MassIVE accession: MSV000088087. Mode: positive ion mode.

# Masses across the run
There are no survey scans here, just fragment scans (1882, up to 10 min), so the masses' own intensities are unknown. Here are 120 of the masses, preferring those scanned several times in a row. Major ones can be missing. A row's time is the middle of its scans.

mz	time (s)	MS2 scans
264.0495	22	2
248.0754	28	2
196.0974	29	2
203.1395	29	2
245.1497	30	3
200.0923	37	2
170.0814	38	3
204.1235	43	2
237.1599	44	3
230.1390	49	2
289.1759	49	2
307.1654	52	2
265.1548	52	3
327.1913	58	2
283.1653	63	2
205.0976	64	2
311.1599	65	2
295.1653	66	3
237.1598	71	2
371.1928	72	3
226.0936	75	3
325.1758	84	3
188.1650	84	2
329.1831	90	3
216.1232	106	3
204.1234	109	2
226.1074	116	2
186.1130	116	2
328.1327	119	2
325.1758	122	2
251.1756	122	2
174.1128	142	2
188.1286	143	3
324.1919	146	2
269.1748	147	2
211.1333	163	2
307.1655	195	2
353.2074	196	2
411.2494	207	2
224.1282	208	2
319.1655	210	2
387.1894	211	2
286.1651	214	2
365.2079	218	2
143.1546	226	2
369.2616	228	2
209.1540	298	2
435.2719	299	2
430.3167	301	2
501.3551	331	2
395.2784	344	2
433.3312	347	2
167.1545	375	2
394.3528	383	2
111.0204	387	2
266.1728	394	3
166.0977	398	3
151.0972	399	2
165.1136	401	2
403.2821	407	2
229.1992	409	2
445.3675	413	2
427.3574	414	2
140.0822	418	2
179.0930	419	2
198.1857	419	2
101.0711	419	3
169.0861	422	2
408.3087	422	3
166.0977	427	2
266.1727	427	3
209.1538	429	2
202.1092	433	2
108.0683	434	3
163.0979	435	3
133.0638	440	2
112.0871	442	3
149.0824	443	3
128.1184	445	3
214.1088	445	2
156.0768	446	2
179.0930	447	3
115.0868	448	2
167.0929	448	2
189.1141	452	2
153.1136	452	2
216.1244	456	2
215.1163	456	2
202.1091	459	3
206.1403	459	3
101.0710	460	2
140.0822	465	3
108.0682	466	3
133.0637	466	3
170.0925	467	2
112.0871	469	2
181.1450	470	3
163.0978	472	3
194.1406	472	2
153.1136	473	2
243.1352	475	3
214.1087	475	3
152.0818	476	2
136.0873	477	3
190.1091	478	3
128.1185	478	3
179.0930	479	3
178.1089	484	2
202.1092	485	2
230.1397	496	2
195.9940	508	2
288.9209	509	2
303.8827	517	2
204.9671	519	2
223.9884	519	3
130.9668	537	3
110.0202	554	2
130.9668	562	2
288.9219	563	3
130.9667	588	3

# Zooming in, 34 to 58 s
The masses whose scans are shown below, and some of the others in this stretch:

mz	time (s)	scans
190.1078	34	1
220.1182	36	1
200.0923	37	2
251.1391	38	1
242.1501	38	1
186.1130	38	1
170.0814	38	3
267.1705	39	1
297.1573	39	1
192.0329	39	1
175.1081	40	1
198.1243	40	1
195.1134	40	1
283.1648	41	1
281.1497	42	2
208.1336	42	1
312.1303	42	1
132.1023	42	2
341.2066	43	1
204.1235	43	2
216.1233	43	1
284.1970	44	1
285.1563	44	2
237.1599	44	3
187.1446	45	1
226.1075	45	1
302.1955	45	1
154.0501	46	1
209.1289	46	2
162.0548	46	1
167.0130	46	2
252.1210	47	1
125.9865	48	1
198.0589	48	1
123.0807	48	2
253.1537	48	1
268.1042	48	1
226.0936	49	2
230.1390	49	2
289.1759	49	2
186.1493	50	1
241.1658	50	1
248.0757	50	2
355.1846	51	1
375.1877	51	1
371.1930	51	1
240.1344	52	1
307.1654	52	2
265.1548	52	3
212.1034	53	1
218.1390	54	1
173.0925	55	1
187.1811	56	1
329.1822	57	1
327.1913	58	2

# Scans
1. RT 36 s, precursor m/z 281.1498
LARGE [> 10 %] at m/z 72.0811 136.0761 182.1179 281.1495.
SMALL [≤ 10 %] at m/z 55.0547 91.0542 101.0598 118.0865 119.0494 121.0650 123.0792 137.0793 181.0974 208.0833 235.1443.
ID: Neutral formula C14H20N2O4 ([M+H]+); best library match Tyrosyl-Valine, SMILES c1cc(O)ccc1CC(N)C(=O)NC(C(=O)O)C(C)C. Belongs to Organic acids and derivatives / Carboxylic acids and derivatives.
Peak formulas, by exact mass: 72.0811 C4H10N+ valine immonium; 91.0542 C7H7+ benzyl/tropylium; 118.0865 C5H12NO2+ from *NC(C(=O)O)C(C)C; 119.0494 C8H7O+; 121.0650 C8H9O+; 136.0761 C8H10NO+ tyrosine immonium; 235.1443 C13H19N2O2+ (loss of CH2O2); 281.1495 C14H21N2O4+ (precursor)

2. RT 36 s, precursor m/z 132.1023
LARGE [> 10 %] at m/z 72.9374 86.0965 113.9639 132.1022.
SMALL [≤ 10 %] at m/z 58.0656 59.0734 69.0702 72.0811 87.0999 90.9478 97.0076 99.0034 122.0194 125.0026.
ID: Ion C6H14NO2+, likely [M+H]+ of C6H13NO2; structure open. Estimated probability 0.99. Class: Carboxylic acids and derivatives.
Candidates for C6H13NO2 [M+H]+, with the chance of each: Leucine, CC(C)CC(N)C(=O)O (14%); Isoleucine, CCC(C)C(N)C(=O)O (12%); Norleucine, CCCCC(N)C(=O)O (5%); none of these (69%)
Peak formulas, by exact mass: 58.0656 C3H8N+ (loss of C3H6O2); 69.0702 C5H9+ (loss of CH5NO2); 72.0811 C4H10N+ (loss of C2H4O2); 86.0965 C5H12N+ (loss of CH2O2); 132.1022 C6H14NO2+ (precursor)

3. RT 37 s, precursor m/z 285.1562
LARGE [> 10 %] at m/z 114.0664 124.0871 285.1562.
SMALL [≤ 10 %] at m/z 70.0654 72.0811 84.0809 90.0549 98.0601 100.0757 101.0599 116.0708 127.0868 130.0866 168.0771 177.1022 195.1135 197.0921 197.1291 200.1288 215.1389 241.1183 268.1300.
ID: Tentative composition C12H21N4O4+. Estimated probability 0.82.
Peak formulas, by exact mass: 70.0654 C4H8N+; 72.0811 C4H10N+; 84.0809 C5H10N+; 90.0549 C3H8NO2+; 98.0601 C5H8NO+; 100.0757 C5H10NO+; 101.0599 C5H9O2+; 114.0664 C4H8N3O+; 124.0871 C6H10N3+; 127.0868 C6H11N2O+; 130.0866 C6H12NO2+; 168.0771 C7H10N3O2+; 177.1022 C10H13N2O+; 195.1135 C10H15N2O2+ (loss of C2H6N2O2); 197.0921 C9H13N2O3+ (loss of C3H8N2O); 197.1291 C10H17N2O2+ (loss of C2H4N2O2); 200.1288 C10H18NO3+ (loss of C2H3N3O); 215.1389 C10H19N2O3+ (loss of C2H2N2O); 241.1183 C11H17N2O4+ (loss of CH4N2); 268.1300 C12H18N3O4+ (loss of NH3); 285.1562 C12H21N4O4+ (precursor)

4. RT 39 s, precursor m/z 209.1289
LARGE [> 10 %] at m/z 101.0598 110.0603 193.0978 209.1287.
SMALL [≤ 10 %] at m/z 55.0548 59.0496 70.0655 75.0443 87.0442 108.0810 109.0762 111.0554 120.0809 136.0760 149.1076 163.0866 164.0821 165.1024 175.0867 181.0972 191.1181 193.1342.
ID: Tentative composition C11H17N2O2+. Estimated probability 0.78.
Peak formulas, by exact mass: 55.0548 C4H7+; 59.0496 C3H7O+; 70.0655 C4H8N+; 75.0443 C3H7O2+; 87.0442 C4H7O2+; 101.0598 C5H9O2+; 108.0810 C7H10N+; 109.0762 C6H9N2+; 110.0603 C6H8NO+ (loss of C5H9NO); 111.0554 C5H7N2O+ (loss of C6H10O); 120.0809 C8H10N+ (loss of C3H7NO2); 136.0760 C8H10NO+ (loss of C3H7NO); 149.1076 C9H13N2+ (loss of C2H4O2); 163.0866 C9H11N2O+ (loss of C2H6O); 165.1024 C9H13N2O+ (loss of C2H4O); 175.0867 C10H11N2O+; 181.0972 C9H13N2O2+ (loss of C2H4); 191.1181 C11H15N2O+ (loss of H2O); 193.0978 C10H13N2O2+ (loss of CH4); 209.1287 C11H17N2O2+ (precursor)

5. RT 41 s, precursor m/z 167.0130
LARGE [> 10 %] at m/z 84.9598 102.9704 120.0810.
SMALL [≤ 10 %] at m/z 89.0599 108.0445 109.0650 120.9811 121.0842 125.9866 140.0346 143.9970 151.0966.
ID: Likely calcium adduct ion: CaC5H7N2O2+. Estimated probability 0.86.

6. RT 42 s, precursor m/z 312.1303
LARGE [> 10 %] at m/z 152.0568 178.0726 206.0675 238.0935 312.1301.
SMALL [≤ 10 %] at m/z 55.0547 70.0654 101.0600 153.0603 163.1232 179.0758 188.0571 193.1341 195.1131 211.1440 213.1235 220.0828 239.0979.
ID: Ion C12H18N5O5+, likely [M+H]+ of C12H17N5O5; structure open. Estimated probability 0.86. Class: Imidazopyrimidines.
Peak formulas, by exact mass: 55.0547 C4H7+; 101.0600 C5H9O2+; 152.0568 C5H6N5O+; 178.0726 C7H8N5O+; 193.1341 C11H17N2O+; 195.1131 C10H15N2O2+; 206.0675 C8H8N5O2+; 220.0828 C9H10N5O2+ (loss of C3H8O3); 238.0935 C9H12N5O3+ (loss of C3H6O2); 312.1301 C12H18N5O5+ (precursor)

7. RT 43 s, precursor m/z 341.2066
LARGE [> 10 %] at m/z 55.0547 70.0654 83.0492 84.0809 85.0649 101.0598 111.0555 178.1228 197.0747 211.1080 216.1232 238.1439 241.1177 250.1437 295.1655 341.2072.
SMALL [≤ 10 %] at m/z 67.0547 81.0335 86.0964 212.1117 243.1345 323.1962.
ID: Ion C17H29N2O5+, likely [M+H]+ of C17H28N2O5; structure open. This scan alone may not settle the call. Estimated probability 0.74.
Peak formulas, by exact mass: 55.0547 C4H7+; 67.0547 C5H7+; 70.0654 C4H8N+; 81.0335 C5H5O+; 83.0492 C5H7O+; 84.0809 C5H10N+; 85.0649 C5H9O+; 86.0964 C5H12N+; 101.0598 C5H9O2+; 111.0555 C5H7N2O+; 178.1228 C11H16NO+; 211.1080 C10H15N2O3+; 216.1232 C10H18NO4+; 238.1439 C13H20NO3+; 241.1177 C11H17N2O4+; 243.1345 C11H19N2O4+ (loss of C6H10O); 250.1437 C14H20NO3+ (loss of C3H9NO2); 295.1655 C15H23N2O4+ (loss of C2H6O); 323.1962 C17H27N2O4+ (loss of H2O); 341.2072 C17H29N2O5+ (precursor)

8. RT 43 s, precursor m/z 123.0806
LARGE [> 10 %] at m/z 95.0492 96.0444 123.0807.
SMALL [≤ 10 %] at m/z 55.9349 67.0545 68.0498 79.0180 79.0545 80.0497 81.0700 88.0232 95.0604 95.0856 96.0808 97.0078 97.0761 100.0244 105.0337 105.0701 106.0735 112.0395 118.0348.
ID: Ion C8H11O+, likely [M+H]+ of C8H10O; structure open.

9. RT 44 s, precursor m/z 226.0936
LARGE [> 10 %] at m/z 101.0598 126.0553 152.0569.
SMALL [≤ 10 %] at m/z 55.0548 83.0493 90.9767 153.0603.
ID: [M+H]+ of C8H11N5O3; best candidate, uncertain: Acyclovir, Nc1nc(O)c2ncn(COCCO)c2n1. Estimated probability 0.69. Class: Imidazopyrimidines.
Candidates for C8H11N5O3 [M+H]+, with the chance of each: Acyclovir, Nc1nc(O)c2ncn(COCCO)c2n1 (69%); 2-amino-7-(2-hydroxyethoxymethyl)-1H-purin-6-one, Nc1nc2ncn(COCCO)c2c(=O)[nH]1 (10%); 2-amino-1-(2-hydroxyethoxymethyl)-7H-purin-6-one, Nc1nc2nc[nH]c2c(=O)n1COCCO (3%); none of these (18%)
Peak formulas, by exact mass: 55.0548 C4H7+; 101.0598 C5H9O2+; 126.0553 C6H8NO2+; 152.0569 C5H6N5O+ (loss of C3H6O2)

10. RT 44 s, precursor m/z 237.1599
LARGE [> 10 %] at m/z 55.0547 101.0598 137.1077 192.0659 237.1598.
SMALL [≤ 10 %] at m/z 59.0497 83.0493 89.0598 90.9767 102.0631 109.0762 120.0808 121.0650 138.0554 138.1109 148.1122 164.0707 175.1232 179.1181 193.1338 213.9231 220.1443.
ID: Tentative composition C13H21N2O2+. Estimated probability 0.75.
Peak formulas, by exact mass: 55.0547 C4H7+; 59.0497 C3H7O+; 83.0493 C5H7O+; 101.0598 C5H9O2+; 120.0808 C8H10N+; 121.0650 C8H9O+; 137.1077 C8H13N2+; 138.0554 C7H8NO2+ (loss of C6H13N); 148.1122 C10H14N+ (loss of C3H7NO2); 175.1232 C11H15N2+ (loss of C2H6O2); 179.1181 C10H15N2O+ (loss of C3H6O); 237.1598 C13H21N2O2+ (precursor)

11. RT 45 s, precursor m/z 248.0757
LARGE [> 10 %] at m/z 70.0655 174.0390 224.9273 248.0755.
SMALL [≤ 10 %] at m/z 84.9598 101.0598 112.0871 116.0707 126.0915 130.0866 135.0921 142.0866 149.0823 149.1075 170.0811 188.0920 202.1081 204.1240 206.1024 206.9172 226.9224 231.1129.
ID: Appears at about the same time as scan 9, and together they fit one molecule, C8H11N5O3, as [M+H]+ there and [M+Na]+ here. [M+Na]+ of C8H11N5O3; best candidate, uncertain: Acyclovir, Nc1nc(O)c2ncn(COCCO)c2n1. Estimated probability 0.58. Class: Imidazopyrimidines.
Candidates for C8H11N5O3 [M+Na]+, with the chance of each: Acyclovir, Nc1nc(O)c2ncn(COCCO)c2n1 (58%); 2-amino-7-(2-hydroxyethoxymethyl)-1H-purin-6-one, Nc1nc2ncn(COCCO)c2c(=O)[nH]1 (3%); none of these (39%)
Peak formulas, by exact mass: 70.0655 C4H8N+; 101.0598 C5H9O2+; 112.0871 C5H10N3+; 116.0707 C5H10NO2+; 149.0823 C7H9N4+ (loss of CH2NNaO3); 170.0811 C6H10N4O2+•; 174.0390 C5H5N5NaO+ (loss of C3H6O2); 248.0755 C8H11N5NaO3+ (precursor)

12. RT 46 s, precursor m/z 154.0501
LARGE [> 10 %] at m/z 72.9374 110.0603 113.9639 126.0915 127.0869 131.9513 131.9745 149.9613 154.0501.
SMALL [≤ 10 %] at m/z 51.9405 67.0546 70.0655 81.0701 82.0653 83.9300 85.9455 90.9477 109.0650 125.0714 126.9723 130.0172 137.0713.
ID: Tentative composition C7H8NO3+. Some main peaks are unassigned, so the spectrum may be mixed.

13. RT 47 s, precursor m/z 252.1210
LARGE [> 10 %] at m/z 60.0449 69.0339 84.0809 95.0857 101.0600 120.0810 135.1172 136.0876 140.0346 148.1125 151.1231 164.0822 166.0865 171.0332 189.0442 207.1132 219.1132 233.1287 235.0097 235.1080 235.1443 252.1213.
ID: Small ions: 101.0600 C5H9O2+, 95.0857 C7H11+, 84.0809 C5H10N+, 69.0339 C4H5O+, 60.0449 C2H6NO+. Candidate ion formulas, none certain: C11H19NNaO4+, score 0.11.

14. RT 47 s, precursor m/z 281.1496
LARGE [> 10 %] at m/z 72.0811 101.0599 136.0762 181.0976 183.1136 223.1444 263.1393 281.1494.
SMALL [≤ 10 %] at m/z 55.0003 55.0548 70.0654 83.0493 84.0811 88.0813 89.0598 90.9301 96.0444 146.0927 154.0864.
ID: Ion formula C14H21N2O4+; adduct and structure open. Another ion of the same compound would help confirm this. Estimated probability 0.95.
Peak formulas, by exact mass: 55.0548 C4H7+; 70.0654 C4H8N+; 72.0811 C4H10N+; 83.0493 C5H7O+; 84.0811 C5H10N+; 96.0444 C5H6NO+; 101.0599 C5H9O2+; 136.0762 C8H10NO+; 154.0864 C8H12NO2+; 181.0976 C9H13N2O2+; 183.1136 C9H15N2O2+ (loss of C5H6O2); 223.1444 C12H19N2O2+ (loss of C2H2O2); 263.1393 C14H19N2O3+ (loss of H2O); 281.1494 C14H21N2O4+ (precursor)

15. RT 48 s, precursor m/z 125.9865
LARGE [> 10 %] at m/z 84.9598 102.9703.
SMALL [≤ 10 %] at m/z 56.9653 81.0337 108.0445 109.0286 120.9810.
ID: Likely calcium adduct ion: CaC3H4NO2+. Estimated probability 0.65.

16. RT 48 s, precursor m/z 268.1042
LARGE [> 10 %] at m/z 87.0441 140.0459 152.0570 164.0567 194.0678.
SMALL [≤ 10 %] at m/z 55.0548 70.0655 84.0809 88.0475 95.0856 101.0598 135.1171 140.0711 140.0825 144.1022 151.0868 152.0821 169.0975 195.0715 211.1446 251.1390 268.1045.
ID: Tentatively 2-[(2-amino-6-oxo-1H-purin-9-yl)methoxy]ethyl acetate, CC(=O)OCCOCn1cnc2c(=O)[nH]c(N)nc21 or a related isomer (C10H13N5O4, [M+H]+). Estimated probability 0.51. Class: Imidazopyrimidines.
Candidates for C10H13N5O4 [M+H]+, with the chance of each: 2-[(2-amino-6-oxo-1H-purin-9-yl)methoxy]ethyl acetate, CC(=O)OCCOCn1cnc2c(=O)[nH]c(N)nc21 (28%); C=C(CO)OCOCn1cnc2c(=O)[nH]c(N)nc21 (in silico) (4%); none of these (68%)
Peak formulas, by exact mass: 55.0548 C4H7+; 70.0655 C4H8N+; 87.0441 C4H7O2+; 95.0856 C7H11+; 101.0598 C5H9O2+; 140.0459 C5H6N3O2+; 151.0868 C8H11N2O+; 152.0570 C5H6N5O+; 152.0821 C7H10N3O+; 164.0567 C6H6N5O+; 169.0975 C8H13N2O2+ (loss of C2HN3O2); 194.0678 C7H8N5O2+ (loss of C3H6O2); 268.1045 C10H14N5O4+ (precursor)

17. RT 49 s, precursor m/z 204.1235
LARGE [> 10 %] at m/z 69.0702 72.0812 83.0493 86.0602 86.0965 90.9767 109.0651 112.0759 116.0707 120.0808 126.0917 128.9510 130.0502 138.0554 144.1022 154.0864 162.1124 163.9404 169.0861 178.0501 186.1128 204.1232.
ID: Ion formula C9H18NO4+; adduct and structure open. Estimated probability 0.99.
Peak formulas, by exact mass: 69.0702 C5H9+; 72.0812 C4H10N+; 83.0493 C5H7O+; 86.0602 C4H8NO+; 86.0965 C5H12N+; 109.0651 C7H9O+; 112.0759 C6H10NO+ (loss of C3H8O3); 116.0707 C5H10NO2+ (loss of C4H8O2); 120.0808 C8H10N+; 126.0917 C7H12NO+ (loss of C2H6O3); 130.0502 C5H8NO3+ (loss of C4H10O); 138.0554 C7H8NO2+; 144.1022 C7H14NO2+ (loss of C2H4O2); 154.0864 C8H12NO2+; 162.1124 C7H16NO3+ (loss of C2H2O); 169.0861 C9H13O3+ (loss of H2O + NH3); 186.1128 C9H16NO3+ (loss of H2O); 204.1232 C9H18NO4+ (precursor)

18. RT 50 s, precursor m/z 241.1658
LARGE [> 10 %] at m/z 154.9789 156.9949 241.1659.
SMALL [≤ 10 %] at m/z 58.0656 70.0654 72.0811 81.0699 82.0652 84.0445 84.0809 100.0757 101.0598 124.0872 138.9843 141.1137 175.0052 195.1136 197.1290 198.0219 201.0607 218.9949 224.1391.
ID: Tentative composition C11H21N4O2+. Another ion of the same compound would help confirm this. Estimated probability 0.62.
Peak formulas, by exact mass: 58.0656 C3H8N+; 70.0654 C4H8N+; 72.0811 C4H10N+; 81.0699 C6H9+; 82.0652 C5H8N+; 84.0445 C4H6NO+; 84.0809 C5H10N+; 100.0757 C5H10NO+; 101.0598 C5H9O2+; 124.0872 C6H10N3+; 141.1137 C6H13N4+; 195.1136 C10H15N2O2+ (loss of CH6N2); 197.1290 C10H17N2O2+ (loss of CH4N2); 224.1391 C11H18N3O2+ (loss of NH3); 241.1659 C11H21N4O2+ (precursor)

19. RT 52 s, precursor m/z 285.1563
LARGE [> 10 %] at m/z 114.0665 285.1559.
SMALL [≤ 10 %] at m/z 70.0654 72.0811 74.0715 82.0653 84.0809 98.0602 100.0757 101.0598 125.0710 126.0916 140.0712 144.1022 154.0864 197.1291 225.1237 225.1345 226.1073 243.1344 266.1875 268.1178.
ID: Tentative composition C12H21N4O4+. Another ion of the same compound would help confirm this. Estimated probability 0.58.
Peak formulas, by exact mass: 70.0654 C4H8N+; 72.0811 C4H10N+; 82.0653 C5H8N+; 84.0809 C5H10N+; 98.0602 C5H8NO+; 100.0757 C5H10NO+; 101.0598 C5H9O2+; 114.0665 C4H8N3O+; 125.0710 C6H9N2O+; 126.0916 C7H12NO+; 140.0712 C7H10NO2+; 144.1022 C7H14NO2+; 154.0864 C8H12NO2+; 197.1291 C10H17N2O2+ (loss of C2H4N2O2); 225.1237 C11H17N2O3+ (loss of CH4N2O); 225.1345 C10H17N4O2+ (loss of C2H4O2); 226.1073 C11H16NO4+ (loss of CH5N3); 243.1344 C11H19N2O4+ (loss of CH2N2); 285.1559 C12H21N4O4+ (precursor)

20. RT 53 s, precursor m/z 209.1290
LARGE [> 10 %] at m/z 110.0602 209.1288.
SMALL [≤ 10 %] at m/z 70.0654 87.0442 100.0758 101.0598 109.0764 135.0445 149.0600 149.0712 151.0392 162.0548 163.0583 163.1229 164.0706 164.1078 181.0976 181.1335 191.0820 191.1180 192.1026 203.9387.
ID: Ion formula C11H17N2O2+; adduct and structure open. Estimated probability 0.93.
Peak formulas, by exact mass: 70.0654 C4H8N+; 87.0442 C4H7O2+; 100.0758 C5H10NO+; 101.0598 C5H9O2+; 109.0764 C6H9N2+; 110.0602 C6H8NO+ (loss of C5H9NO); 135.0445 C8H7O2+ (loss of C3H10N2); 149.0600 C9H9O2+ (loss of C2H8N2); 149.0712 C8H9N2O+ (loss of C3H8O); 163.1229 C10H15N2+ (loss of CH2O2); 164.0706 C9H10NO2+ (loss of C2H7N); 164.1078 C10H14NO+ (loss of CH3NO); 181.0976 C9H13N2O2+ (loss of C2H4); 181.1335 C10H17N2O+ (loss of CO); 191.1180 C11H15N2O+ (loss of H2O); 192.1026 C11H14NO2+ (loss of NH3); 209.1288 C11H17N2O2+ (precursor)

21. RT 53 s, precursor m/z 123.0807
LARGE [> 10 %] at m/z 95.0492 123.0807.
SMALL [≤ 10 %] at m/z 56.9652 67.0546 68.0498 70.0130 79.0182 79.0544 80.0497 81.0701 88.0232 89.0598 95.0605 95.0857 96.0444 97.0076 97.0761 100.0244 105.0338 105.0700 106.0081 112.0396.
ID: Ion C8H11O+, likely [M+H]+ of C8H10O; structure open.

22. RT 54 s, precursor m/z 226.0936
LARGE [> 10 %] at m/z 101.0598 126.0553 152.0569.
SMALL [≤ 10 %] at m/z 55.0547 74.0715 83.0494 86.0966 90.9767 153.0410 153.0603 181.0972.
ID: [M+H]+ of C8H11N5O3; best candidate, uncertain: Acyclovir, Nc1nc(O)c2ncn(COCCO)c2n1. Estimated probability 0.69. Class: Imidazopyrimidines.
Candidates for C8H11N5O3 [M+H]+, with the chance of each: Acyclovir, Nc1nc(O)c2ncn(COCCO)c2n1 (69%); 2-amino-7-(2-hydroxyethoxymethyl)-1H-purin-6-one, Nc1nc2ncn(COCCO)c2c(=O)[nH]1 (10%); 2-amino-1-(2-hydroxyethoxymethyl)-7H-purin-6-one, Nc1nc2nc[nH]c2c(=O)n1COCCO (3%); none of these (18%)
Peak formulas, by exact mass: 55.0547 C4H7+; 101.0598 C5H9O2+; 126.0553 C6H8NO2+; 152.0569 C5H6N5O+ (loss of C3H6O2)

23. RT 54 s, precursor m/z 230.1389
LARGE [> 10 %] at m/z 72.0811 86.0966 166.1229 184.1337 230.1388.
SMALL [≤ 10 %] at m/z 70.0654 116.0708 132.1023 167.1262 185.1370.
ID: Ion formula C11H20NO4+; adduct and structure open. Estimated probability 1.00. Class: Carboxylic acids and derivatives.
Peak formulas, by exact mass: 72.0811 C4H10N+; 86.0966 C5H12N+; 116.0708 C5H10NO2+; 166.1229 C10H16NO+ (loss of CH2O2 + H2O); 184.1337 C10H18NO2+ (loss of CH2O2); 230.1388 C11H20NO4+ (precursor)

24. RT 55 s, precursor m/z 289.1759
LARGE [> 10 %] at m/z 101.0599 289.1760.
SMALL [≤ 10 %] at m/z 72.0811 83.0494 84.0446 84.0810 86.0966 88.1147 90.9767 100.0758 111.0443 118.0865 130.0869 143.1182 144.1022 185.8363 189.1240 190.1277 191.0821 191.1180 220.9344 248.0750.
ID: Tentative composition C13H25N2O5+. Estimated probability 0.71.
Peak formulas, by exact mass: 72.0811 C4H10N+; 83.0494 C5H7O+; 84.0446 C4H6NO+; 84.0810 C5H10N+; 86.0966 C5H12N+; 100.0758 C5H10NO+; 101.0599 C5H9O2+; 111.0443 C6H7O2+; 118.0865 C5H12NO2+; 130.0869 C6H12NO2+; 143.1182 C7H15N2O+; 144.1022 C7H14NO2+; 189.1240 C8H17N2O3+; 191.0821 C10H11N2O2+; 191.1180 C11H15N2O+; 289.1760 C13H25N2O5+ (precursor)

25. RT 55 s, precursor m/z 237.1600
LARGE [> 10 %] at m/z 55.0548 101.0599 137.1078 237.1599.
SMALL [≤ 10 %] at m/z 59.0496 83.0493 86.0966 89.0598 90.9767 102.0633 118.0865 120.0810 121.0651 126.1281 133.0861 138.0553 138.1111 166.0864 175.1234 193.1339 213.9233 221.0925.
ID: Ion formula C13H21N2O2+; adduct and structure open. Estimated probability 0.99.
Peak formulas, by exact mass: 55.0548 C4H7+; 59.0496 C3H7O+; 83.0493 C5H7O+; 86.0966 C5H12N+; 101.0599 C5H9O2+; 118.0865 C5H12NO2+; 121.0651 C8H9O+; 137.1078 C8H13N2+; 138.0553 C7H8NO2+ (loss of C6H13N); 237.1599 C13H21N2O2+ (precursor)

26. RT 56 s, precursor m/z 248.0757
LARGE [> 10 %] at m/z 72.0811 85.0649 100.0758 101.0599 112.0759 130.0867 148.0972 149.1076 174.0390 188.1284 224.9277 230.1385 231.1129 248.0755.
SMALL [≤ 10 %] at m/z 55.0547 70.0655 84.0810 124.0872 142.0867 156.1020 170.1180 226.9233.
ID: This mass peaks at the same time as that of scan 9, and the two masses fit one molecule, C8H11N5O3, as [M+H]+ there and [M+Na]+ here. So this ion is probably C8H11N5NaO3+.

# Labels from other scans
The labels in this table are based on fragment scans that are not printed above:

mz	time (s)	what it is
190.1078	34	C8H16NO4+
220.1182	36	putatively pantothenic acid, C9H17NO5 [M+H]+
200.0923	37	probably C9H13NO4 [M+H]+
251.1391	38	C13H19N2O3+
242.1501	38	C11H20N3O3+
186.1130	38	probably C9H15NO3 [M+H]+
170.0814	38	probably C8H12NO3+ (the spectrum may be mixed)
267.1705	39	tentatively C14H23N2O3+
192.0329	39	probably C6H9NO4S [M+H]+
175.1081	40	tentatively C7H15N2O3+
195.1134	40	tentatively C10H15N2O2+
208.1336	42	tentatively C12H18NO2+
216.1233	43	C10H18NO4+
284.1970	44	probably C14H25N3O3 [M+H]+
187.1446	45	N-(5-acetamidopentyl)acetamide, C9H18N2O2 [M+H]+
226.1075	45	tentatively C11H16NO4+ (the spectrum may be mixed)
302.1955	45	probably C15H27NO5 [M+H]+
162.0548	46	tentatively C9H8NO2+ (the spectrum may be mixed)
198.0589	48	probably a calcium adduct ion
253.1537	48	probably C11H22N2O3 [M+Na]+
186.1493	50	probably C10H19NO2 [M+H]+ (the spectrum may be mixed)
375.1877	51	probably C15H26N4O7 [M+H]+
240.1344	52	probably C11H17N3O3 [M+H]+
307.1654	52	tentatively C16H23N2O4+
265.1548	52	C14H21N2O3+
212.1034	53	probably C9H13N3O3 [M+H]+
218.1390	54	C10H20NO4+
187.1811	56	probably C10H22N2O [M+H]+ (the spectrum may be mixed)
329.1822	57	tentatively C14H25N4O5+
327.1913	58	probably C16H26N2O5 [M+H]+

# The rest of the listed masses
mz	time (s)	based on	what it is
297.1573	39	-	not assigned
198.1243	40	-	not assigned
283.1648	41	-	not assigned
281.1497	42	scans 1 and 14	putatively Tyrosyl-Valine, C14H20N2O4 [M+H]+
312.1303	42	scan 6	probably C12H17N5O5 [M+H]+
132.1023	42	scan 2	probably C6H13NO2 [M+H]+
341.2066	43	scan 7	probably C17H28N2O5 [M+H]+
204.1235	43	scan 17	C9H18NO4+
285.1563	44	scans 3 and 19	tentatively C12H21N4O4+
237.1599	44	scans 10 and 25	tentatively C13H21N2O2+
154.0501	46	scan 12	tentatively C7H8NO3+ (the spectrum may be mixed)
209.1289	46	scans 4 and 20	tentatively C11H17N2O2+
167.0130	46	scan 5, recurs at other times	probably a calcium adduct ion (perhaps background, or a peak's tail)
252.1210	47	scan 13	not assigned
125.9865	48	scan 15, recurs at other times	probably a calcium adduct ion (perhaps background, or a peak's tail)
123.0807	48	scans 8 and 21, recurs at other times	probably C8H10O [M+H]+ (perhaps background, or a peak's tail)
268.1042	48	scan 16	tentatively 2-[(2-amino-6-oxo-1H-purin-9-yl)methoxy]ethyl acetate or an isomer, C10H13N5O4 [M+H]+
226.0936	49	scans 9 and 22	tentatively Acyclovir, C8H11N5O3 [M+H]+
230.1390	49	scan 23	C11H20NO4+
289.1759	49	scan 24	tentatively C13H25N2O5+
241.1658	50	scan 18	tentatively C11H21N4O2+
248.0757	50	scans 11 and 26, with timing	probably [M+Na]+ of the molecule that gives 226.0936 (tentatively Acyclovir)
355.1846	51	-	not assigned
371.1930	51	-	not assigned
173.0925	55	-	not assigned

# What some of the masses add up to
- At 49 s, 2 masses probably come from one molecule, tentatively Acyclovir (C8H11N5O3): 226.0936 [M+H]+ and 248.0757 [M+Na]+.